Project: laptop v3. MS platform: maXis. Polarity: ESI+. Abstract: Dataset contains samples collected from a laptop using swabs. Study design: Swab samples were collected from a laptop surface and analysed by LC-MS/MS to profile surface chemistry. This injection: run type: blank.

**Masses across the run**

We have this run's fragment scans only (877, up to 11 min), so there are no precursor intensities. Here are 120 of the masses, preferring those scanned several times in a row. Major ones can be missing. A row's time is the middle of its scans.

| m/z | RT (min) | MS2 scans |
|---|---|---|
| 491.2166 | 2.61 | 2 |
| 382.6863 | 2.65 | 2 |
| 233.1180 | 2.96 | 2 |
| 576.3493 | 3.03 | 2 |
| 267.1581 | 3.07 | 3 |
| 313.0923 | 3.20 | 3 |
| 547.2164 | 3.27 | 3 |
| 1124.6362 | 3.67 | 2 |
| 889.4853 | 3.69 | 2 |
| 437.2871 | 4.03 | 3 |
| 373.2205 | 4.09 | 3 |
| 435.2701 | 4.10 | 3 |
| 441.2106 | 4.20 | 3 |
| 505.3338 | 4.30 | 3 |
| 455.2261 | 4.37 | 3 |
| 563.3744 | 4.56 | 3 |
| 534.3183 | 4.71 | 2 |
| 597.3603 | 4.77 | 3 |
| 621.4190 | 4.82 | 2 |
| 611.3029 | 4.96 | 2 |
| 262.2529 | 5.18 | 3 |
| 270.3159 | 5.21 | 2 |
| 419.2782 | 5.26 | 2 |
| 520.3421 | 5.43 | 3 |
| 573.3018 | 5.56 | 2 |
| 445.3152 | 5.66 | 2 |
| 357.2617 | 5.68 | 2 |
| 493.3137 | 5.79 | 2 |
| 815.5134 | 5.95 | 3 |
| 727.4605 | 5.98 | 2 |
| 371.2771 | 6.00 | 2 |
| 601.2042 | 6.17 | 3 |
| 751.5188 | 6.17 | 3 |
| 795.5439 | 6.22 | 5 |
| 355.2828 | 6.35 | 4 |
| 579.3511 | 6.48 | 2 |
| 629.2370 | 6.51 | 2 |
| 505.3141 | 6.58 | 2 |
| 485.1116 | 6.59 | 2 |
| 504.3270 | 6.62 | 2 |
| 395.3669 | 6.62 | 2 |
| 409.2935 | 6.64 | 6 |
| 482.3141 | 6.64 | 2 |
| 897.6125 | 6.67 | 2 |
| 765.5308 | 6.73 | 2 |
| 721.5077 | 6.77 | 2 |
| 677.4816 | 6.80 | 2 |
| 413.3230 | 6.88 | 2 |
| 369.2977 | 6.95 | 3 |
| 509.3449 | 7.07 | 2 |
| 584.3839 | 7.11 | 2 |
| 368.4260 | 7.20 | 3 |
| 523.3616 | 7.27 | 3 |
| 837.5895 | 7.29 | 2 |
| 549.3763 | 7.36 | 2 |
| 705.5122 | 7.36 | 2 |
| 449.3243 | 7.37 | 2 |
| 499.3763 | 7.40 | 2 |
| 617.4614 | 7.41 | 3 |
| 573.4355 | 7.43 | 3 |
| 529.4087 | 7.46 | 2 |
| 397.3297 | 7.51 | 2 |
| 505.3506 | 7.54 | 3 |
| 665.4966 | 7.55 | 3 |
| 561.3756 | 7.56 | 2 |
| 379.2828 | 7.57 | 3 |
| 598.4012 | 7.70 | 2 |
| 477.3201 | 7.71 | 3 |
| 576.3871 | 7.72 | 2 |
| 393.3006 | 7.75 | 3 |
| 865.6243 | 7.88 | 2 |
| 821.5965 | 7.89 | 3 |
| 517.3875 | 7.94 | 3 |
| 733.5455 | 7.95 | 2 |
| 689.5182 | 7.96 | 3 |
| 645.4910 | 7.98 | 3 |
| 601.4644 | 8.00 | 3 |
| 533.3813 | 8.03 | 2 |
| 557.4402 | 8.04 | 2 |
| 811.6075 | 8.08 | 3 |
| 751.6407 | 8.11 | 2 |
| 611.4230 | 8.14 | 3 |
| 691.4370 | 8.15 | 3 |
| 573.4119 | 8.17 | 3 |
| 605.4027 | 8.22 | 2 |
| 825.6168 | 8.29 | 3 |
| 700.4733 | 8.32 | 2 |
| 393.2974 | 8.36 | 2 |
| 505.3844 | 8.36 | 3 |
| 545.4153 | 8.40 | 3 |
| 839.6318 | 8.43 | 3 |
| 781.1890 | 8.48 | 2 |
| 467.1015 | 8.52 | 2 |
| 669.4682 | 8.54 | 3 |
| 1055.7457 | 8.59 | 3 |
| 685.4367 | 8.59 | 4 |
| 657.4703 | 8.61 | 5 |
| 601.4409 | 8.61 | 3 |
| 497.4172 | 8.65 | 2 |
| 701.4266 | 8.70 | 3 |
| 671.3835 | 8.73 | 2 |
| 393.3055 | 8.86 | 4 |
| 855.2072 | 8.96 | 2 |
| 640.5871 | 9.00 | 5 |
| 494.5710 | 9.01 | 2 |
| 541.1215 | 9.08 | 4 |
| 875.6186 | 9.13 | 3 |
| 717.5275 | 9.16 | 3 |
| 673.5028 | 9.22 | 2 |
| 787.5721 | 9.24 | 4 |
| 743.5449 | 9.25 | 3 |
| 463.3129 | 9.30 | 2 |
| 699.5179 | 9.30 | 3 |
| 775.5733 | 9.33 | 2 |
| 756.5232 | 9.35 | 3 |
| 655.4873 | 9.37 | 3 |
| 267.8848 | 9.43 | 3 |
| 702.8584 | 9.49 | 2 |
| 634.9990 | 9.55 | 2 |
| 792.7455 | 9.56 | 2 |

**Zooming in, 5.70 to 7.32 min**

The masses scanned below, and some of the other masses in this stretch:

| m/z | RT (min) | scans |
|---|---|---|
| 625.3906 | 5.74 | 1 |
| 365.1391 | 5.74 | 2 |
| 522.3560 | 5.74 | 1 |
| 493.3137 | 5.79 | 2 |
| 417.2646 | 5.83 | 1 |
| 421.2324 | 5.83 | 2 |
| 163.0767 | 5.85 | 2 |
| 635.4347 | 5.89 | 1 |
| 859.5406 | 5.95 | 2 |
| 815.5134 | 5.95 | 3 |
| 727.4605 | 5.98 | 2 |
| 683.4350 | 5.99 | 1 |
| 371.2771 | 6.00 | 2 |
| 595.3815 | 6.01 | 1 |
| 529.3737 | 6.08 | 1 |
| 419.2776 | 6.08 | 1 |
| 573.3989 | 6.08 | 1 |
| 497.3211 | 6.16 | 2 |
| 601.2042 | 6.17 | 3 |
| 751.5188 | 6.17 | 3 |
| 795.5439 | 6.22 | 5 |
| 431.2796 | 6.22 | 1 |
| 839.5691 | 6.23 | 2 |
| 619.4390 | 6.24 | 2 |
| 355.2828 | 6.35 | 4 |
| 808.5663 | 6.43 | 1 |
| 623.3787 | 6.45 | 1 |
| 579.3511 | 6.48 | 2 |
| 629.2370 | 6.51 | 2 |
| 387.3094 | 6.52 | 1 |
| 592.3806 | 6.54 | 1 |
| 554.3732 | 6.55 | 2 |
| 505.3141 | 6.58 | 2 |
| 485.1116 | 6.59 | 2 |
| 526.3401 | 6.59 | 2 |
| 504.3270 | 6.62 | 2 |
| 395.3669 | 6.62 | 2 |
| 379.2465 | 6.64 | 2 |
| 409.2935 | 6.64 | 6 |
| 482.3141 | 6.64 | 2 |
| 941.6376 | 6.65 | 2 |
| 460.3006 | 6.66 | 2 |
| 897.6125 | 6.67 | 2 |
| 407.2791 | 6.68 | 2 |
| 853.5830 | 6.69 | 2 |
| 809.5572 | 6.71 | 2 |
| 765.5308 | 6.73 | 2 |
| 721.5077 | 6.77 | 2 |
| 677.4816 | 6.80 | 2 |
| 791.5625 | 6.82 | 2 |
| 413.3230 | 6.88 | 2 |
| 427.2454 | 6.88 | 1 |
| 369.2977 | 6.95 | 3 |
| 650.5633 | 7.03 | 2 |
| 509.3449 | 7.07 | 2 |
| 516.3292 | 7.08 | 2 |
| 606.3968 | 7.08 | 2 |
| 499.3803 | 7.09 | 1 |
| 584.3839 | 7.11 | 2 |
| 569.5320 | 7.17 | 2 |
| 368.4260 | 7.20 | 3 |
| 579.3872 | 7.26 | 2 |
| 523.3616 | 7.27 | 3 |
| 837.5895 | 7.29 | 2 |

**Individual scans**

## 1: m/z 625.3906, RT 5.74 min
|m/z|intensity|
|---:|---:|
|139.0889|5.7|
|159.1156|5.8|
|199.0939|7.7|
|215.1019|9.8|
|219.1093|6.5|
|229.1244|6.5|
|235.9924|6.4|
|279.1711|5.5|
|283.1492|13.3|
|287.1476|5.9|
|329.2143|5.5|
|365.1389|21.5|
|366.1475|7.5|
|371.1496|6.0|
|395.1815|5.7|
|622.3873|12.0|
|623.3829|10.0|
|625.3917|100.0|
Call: Unknown.

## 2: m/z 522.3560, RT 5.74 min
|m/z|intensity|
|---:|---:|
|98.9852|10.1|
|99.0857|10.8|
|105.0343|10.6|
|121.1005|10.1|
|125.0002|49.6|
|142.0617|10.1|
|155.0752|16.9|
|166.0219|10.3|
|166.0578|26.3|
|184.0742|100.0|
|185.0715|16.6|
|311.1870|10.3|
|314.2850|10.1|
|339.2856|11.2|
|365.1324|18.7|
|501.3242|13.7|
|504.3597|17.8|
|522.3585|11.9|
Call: The ion is C26H53NO7P+. Estimated probability 0.92. Class: Glycerophospholipids.
Assigned peaks:
98.9852 = H4O4P+
105.0343 = C7H5O+
121.1005 = C9H13+
125.0002 = C2H6O4P+
142.0617 = C3H13NO3P+
184.0742 = C5H15NO4P+
522.3585 = C26H53NO7P+ (precursor)

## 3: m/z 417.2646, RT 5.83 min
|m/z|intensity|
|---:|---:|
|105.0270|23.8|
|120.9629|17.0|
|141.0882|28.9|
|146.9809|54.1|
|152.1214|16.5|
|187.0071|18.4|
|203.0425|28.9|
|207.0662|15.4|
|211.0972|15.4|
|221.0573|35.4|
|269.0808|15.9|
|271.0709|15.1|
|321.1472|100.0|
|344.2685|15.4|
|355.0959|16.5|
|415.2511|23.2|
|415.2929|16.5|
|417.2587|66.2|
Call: Unknown.

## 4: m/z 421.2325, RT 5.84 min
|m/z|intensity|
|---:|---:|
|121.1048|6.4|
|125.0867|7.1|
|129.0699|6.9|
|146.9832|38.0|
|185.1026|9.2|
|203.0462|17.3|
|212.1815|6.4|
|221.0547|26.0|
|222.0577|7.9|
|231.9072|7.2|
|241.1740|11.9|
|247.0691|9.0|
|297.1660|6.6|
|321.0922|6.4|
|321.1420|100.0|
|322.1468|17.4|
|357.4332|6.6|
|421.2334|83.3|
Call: [M+Na]+ of C18H39O7P; best candidate, uncertain: Tri(butoxyethyl)phosphate, CCCCOCCOP(=O)(OCCOCCCC)OCCOCCCC. Estimated probability 0.58. Class: Organic phosphoric acids and derivatives.
Assigned peaks:
129.0699 = C10H9+
146.9832 = C4H4O4P+
221.0547 = C6H15NaO5P+
247.0691 = C8H17NaO5P+
321.1420 = C12H27NaO6P+
421.2334 = C18H39NaO7P+ (precursor)
Ranked candidates for C18H39O7P [M+Na]+:
Tri(butoxyethyl)phosphate, CCCCOCCOP(=O)(OCCOCCCC)OCCOCCCC (0.66)
none of these (0.34)

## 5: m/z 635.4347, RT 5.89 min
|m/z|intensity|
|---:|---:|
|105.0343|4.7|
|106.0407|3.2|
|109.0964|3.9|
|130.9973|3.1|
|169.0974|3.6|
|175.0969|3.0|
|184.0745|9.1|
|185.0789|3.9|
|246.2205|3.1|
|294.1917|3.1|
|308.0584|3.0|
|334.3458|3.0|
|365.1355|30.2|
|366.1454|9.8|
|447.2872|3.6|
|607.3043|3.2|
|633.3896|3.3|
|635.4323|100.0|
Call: Unknown.

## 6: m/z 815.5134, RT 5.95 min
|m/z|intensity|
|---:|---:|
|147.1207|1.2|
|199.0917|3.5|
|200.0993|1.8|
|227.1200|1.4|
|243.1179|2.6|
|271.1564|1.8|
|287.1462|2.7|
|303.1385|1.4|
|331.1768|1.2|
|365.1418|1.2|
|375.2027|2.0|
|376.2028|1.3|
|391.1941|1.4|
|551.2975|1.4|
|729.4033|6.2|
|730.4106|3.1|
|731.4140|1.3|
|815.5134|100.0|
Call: Best ion formula, uncertain: C41H76NaO14+. Estimated probability 0.64.
Assigned peaks:
243.1179 = C19H15+
287.1462 = C12H24NaO6+
303.1385 = C21H19O2+
331.1768 = C16H27O7+
375.2027 = C18H31O8+
729.4033 = C35H62NaO14+ loss of C6H14
730.4106 = C35H63NaO14+•
815.5134 = C41H76NaO14+ (precursor)

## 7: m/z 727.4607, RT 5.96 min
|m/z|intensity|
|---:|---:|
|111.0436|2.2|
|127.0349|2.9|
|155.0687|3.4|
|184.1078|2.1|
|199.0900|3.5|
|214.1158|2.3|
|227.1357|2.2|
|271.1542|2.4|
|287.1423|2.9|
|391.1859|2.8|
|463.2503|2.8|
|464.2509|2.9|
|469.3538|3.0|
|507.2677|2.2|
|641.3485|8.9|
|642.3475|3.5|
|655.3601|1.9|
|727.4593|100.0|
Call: Likely formula C37H68O12 ([M+Na]+, ion C37H68NaO12+). This scan alone may not settle the call. Estimated probability 0.83.
Assigned peaks:
111.0436 = C6H7O2+
155.0687 = C6H12NaO3+
271.1542 = C14H23O5+
463.2503 = C20H40NaO10+
469.3538 = C27H49O6+
641.3485 = C31H54NaO12+ loss of C6H14

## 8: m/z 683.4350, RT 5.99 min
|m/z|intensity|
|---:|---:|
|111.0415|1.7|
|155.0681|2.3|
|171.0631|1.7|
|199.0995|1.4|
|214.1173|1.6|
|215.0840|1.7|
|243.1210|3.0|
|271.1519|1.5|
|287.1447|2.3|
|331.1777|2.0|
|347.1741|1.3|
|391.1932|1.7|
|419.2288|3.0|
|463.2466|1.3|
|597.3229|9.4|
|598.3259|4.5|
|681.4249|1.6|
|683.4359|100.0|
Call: Best ion formula, uncertain: C37H63O11+. This scan alone may not settle the call.

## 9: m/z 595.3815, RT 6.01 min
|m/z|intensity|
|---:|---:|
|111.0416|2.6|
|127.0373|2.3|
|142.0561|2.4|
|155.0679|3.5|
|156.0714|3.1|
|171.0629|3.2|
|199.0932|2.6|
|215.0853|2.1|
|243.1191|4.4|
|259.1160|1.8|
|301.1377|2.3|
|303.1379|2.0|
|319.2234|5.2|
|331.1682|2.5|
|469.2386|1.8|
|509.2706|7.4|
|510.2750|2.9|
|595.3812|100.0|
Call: Likely formula C31H56O9 ([M+Na]+, ion C31H56NaO9+). Estimated probability 0.95.
Assigned peaks:
111.0416 = C4H8NaO2+
127.0373 = C4H8NaO3+
155.0679 = C6H12NaO3+
171.0629 = C6H12NaO4+
199.0932 = C8H16NaO4+
215.0853 = C17H11+
243.1191 = C10H20NaO5+
319.2234 = C18H32NaO3+
469.2386 = C22H38NaO9+
509.2706 = C25H42NaO9+ loss of C6H14
595.3812 = C31H56NaO9+ (precursor)
Ranked candidates for C31H56O9 [M+Na]+:
CCCCCCC(C)(C)c1ccc(OCCOCCOCCOCCOCCOCCOCCOCCO)cc1 (0.11)
none of these (0.89)

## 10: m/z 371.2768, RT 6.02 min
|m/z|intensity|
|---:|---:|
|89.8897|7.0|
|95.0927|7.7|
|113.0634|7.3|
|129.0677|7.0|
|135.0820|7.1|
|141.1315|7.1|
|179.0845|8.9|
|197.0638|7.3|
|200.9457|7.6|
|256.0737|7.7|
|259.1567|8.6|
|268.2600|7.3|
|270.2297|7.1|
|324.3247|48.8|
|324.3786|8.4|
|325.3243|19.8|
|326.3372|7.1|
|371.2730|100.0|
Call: No confident match or formula.

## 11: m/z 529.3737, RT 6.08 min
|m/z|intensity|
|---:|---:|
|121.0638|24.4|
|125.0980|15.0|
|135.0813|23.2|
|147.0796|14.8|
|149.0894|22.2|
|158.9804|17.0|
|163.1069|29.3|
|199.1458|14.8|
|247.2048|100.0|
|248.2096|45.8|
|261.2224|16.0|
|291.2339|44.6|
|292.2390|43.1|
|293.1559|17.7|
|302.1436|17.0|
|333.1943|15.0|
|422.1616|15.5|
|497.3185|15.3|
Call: Fragments with one fitting formula: 163.1069 C6H15N2O3+, 135.0813 C9H11O+.

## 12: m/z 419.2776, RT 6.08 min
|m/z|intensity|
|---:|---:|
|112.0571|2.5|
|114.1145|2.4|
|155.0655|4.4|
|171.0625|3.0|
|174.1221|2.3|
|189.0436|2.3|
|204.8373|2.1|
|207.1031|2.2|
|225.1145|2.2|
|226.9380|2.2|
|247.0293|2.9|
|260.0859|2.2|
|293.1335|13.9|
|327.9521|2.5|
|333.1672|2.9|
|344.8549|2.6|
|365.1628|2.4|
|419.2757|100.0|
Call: No annotation.

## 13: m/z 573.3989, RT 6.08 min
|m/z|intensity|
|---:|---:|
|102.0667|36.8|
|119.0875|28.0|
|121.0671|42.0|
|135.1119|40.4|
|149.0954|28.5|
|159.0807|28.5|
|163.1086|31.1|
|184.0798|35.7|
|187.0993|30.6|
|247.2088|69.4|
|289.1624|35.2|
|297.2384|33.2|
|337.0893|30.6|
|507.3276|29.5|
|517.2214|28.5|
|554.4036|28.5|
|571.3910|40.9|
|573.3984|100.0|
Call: Comes out with scan 9, and together they fit one molecule, C31H56O9, as [M+Na]+ there and [M+H]+ here. So this ion is probably C31H57O9+.

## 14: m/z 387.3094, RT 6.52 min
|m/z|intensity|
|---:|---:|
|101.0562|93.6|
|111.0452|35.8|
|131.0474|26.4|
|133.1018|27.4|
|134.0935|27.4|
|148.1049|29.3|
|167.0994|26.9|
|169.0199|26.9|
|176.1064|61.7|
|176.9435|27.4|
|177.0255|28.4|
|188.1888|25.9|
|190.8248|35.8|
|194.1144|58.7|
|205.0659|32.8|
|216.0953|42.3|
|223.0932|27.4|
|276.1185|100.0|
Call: Fragments with one fitting formula: 133.1018 C10H13+.

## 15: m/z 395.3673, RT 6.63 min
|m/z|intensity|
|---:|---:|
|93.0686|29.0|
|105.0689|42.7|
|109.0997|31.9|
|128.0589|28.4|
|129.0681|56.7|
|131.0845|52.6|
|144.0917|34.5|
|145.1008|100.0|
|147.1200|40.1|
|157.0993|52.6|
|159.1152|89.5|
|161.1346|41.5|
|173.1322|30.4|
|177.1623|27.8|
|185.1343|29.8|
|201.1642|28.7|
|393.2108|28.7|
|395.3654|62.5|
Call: Best ion formula, uncertain: C29H47+. This scan alone may not settle the call. Much of the strong signal is not assigned to this ion.

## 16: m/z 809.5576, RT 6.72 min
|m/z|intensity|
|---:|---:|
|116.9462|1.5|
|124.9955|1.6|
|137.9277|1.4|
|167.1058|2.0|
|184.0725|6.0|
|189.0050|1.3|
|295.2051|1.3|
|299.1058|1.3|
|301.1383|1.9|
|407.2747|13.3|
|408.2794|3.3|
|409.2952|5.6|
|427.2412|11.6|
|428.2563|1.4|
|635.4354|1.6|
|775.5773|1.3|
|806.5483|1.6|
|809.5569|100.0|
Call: No annotation.

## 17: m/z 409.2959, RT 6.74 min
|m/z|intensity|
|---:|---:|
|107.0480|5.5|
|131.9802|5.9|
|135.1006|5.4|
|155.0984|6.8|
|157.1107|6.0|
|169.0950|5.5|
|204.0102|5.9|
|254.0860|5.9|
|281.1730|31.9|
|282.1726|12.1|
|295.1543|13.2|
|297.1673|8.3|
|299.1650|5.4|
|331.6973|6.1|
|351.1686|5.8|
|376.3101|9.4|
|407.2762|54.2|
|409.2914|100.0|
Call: Fragments with one fitting formula: 135.1006 C6H15O3+.

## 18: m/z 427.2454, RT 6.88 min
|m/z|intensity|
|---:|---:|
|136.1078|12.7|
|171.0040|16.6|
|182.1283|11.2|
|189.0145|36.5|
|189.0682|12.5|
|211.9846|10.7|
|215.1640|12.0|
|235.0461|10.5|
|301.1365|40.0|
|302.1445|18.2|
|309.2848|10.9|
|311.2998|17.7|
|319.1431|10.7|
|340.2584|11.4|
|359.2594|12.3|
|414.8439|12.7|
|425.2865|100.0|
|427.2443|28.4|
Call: Best ion formula, uncertain: C24H36NaO5+. Much of the strong signal is not assigned to this ion.

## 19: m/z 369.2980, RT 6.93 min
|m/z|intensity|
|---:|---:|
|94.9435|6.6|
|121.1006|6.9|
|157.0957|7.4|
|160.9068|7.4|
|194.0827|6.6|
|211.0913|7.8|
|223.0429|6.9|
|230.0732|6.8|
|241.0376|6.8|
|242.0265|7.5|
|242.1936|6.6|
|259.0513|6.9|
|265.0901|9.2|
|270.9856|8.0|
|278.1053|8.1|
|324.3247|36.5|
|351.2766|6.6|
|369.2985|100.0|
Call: Fragments with one fitting formula: 121.1006 C9H13+.

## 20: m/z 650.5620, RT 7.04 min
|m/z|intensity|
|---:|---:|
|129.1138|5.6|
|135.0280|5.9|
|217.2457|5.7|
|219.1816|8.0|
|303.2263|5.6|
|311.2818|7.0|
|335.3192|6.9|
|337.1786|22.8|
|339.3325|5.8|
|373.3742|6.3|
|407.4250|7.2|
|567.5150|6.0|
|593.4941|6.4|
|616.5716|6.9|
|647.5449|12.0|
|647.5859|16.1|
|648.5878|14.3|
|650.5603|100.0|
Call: Mass differences fit H2S to 616.5716.

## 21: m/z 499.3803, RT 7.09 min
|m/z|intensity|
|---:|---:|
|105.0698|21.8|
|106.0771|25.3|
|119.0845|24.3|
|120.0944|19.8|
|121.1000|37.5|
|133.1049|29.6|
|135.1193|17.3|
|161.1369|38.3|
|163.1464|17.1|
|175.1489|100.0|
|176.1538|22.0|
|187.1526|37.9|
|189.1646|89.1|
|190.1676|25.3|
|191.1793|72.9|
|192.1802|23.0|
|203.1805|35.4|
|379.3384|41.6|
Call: Best ion formula, uncertain: C32H51O4+.

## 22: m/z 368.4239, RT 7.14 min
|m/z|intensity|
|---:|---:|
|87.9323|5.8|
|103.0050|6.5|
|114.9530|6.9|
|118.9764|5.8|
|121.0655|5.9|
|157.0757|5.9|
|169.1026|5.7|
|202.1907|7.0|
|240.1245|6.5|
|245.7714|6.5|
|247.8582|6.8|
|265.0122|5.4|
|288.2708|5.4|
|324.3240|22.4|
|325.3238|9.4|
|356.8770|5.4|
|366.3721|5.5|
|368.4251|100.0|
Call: Fragments with one fitting formula: 157.0757 C10H9N2+, 121.0655 C8H9O+.

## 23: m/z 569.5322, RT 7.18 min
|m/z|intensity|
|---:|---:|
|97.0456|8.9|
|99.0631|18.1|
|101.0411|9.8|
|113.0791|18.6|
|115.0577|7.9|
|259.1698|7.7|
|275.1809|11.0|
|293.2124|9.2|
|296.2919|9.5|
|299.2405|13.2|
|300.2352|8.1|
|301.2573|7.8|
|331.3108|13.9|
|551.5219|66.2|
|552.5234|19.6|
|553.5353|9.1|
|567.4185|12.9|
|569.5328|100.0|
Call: Mass differences fit H2O to 551.5219. Tentative formulas, best first: C39H69O2+, score 0.78; C36H73O2S+, score 0.16. Top candidate: [M+H]+ of C39H68O2. If C39H69O2+: assigned product ions: 551.5219 C39H67O+, 259.1698 C17H23O2+.

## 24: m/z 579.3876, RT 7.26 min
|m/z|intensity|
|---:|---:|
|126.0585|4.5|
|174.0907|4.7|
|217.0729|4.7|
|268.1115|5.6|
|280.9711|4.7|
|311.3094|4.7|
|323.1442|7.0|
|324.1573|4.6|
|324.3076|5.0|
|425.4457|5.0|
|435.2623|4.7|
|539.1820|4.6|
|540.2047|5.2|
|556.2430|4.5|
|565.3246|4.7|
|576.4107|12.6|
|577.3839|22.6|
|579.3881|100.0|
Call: Unknown.

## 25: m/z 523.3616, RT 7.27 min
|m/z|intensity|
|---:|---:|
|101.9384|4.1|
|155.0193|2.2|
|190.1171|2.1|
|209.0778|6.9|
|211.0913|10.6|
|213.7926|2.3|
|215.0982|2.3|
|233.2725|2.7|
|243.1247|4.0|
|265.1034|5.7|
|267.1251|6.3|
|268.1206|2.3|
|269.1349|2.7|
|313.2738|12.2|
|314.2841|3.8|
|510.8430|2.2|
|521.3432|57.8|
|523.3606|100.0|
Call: Best ion formula, uncertain: C28H52NaO7+. This scan alone may not settle the call.

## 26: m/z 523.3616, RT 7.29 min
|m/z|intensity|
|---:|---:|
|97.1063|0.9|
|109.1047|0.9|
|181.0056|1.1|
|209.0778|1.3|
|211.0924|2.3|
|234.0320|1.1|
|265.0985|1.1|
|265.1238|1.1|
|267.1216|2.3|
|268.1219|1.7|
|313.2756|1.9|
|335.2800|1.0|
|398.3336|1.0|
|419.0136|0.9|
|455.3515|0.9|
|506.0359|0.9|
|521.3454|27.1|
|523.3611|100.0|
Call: Best ion formula, uncertain: C28H52NaO7+.

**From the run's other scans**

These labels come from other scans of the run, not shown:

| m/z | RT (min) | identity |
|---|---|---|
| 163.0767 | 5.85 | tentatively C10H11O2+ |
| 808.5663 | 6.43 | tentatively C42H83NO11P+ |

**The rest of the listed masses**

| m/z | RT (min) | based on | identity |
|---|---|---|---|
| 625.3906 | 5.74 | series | likely an ethoxylated polymer, in a series with steps of C2H4O |
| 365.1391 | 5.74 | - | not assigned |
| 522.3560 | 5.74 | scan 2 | C26H53NO7P+ |
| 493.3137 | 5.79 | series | likely an ethoxylated polymer, in a series with steps of C2H4O |
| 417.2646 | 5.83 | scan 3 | not assigned |
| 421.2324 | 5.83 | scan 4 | tentatively Tri(butoxyethyl)phosphate, C18H39O7P [M+Na]+, usually a lab contaminant |
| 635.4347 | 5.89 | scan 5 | not assigned |
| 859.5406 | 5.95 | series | likely an ethoxylated polymer, in a series with steps of C2H4O |
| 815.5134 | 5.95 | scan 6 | tentatively C41H76NaO14+, in a PEG-type series, so probably a contaminant |
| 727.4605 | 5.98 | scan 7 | probably C37H68O12 [M+Na]+, in a PEG-type series, so probably a contaminant |
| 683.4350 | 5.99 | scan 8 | tentatively C37H63O11+, in a PEG-type series, so probably a contaminant |
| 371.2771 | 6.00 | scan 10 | not assigned |
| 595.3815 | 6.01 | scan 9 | probably C31H56O9 [M+Na]+, in a PEG-type series, so probably a contaminant |
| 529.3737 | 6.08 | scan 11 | not assigned |
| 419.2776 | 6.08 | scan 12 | not assigned |
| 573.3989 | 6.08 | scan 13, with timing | probably [M+H]+ of the molecule that gives 595.3815 (C31H56O9), in a PEG-type series, so probably a contaminant |
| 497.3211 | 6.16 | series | likely an ethoxylated polymer, in a series with steps of C2H4O |
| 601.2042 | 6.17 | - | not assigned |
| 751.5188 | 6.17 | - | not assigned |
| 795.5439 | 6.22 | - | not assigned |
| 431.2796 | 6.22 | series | likely an ethoxylated polymer, in a series with steps of C2H4O |
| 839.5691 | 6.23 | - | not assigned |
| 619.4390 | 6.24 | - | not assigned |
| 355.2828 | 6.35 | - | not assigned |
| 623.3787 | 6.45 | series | likely an ethoxylated polymer, in a series with steps of C2H4O |
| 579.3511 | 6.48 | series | likely an ethoxylated polymer, in a series with steps of C2H4O |
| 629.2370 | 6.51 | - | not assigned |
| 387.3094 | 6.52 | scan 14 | not assigned |
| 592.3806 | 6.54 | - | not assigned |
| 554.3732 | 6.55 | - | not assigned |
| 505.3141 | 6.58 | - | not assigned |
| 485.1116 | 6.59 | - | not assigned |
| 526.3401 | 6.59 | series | likely an ethoxylated polymer, in a series with steps of C2H4O |
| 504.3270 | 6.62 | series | likely an ethoxylated polymer, in a series with steps of C2H4O |
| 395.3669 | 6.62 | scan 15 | tentatively C29H47+ (the spectrum may be mixed) |
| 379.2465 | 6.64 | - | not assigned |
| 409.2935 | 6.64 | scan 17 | not assigned |
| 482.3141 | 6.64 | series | likely an ethoxylated polymer, in a series with steps of C2H4O |
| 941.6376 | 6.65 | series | likely an ethoxylated polymer, in a series with steps of C2H4O |
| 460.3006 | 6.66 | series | likely an ethoxylated polymer, in a series with steps of C2H4O |
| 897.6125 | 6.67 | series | likely an ethoxylated polymer, in a series with steps of C2H4O |
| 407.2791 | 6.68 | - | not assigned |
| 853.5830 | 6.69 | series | likely an ethoxylated polymer, in a series with steps of C2H4O |
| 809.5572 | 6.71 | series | likely an ethoxylated polymer, in a series with steps of C2H4O |
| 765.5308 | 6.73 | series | likely an ethoxylated polymer, in a series with steps of C2H4O |
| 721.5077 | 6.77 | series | likely an ethoxylated polymer, in a series with steps of C2H4O |
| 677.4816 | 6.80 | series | likely an ethoxylated polymer, in a series with steps of C2H4O |
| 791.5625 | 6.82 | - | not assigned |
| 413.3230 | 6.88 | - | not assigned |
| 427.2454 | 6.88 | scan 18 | tentatively C24H36NaO5+ (the spectrum may be mixed) |
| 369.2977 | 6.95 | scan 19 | not assigned |
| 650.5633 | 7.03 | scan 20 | not assigned |
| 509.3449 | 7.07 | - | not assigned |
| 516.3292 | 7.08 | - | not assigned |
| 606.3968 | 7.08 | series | likely an ethoxylated polymer, in a series with steps of C2H4O |
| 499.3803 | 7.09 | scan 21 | tentatively C32H51O4+ |
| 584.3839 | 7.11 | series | likely an ethoxylated polymer, in a series with steps of C2H4O |
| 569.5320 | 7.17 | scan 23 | not assigned |
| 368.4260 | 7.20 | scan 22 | not assigned |
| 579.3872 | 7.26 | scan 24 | not assigned |
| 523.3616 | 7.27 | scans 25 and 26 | tentatively C28H52NaO7+ |
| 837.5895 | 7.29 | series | likely an ethoxylated polymer, in a series with steps of C2H4O |

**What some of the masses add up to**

- At 6.01 min, 2 masses probably come from one molecule, C31H56O9, in a PEG-type series, so probably a contaminant: 595.3815 [M+Na]+ and 573.3989 [M+H]+.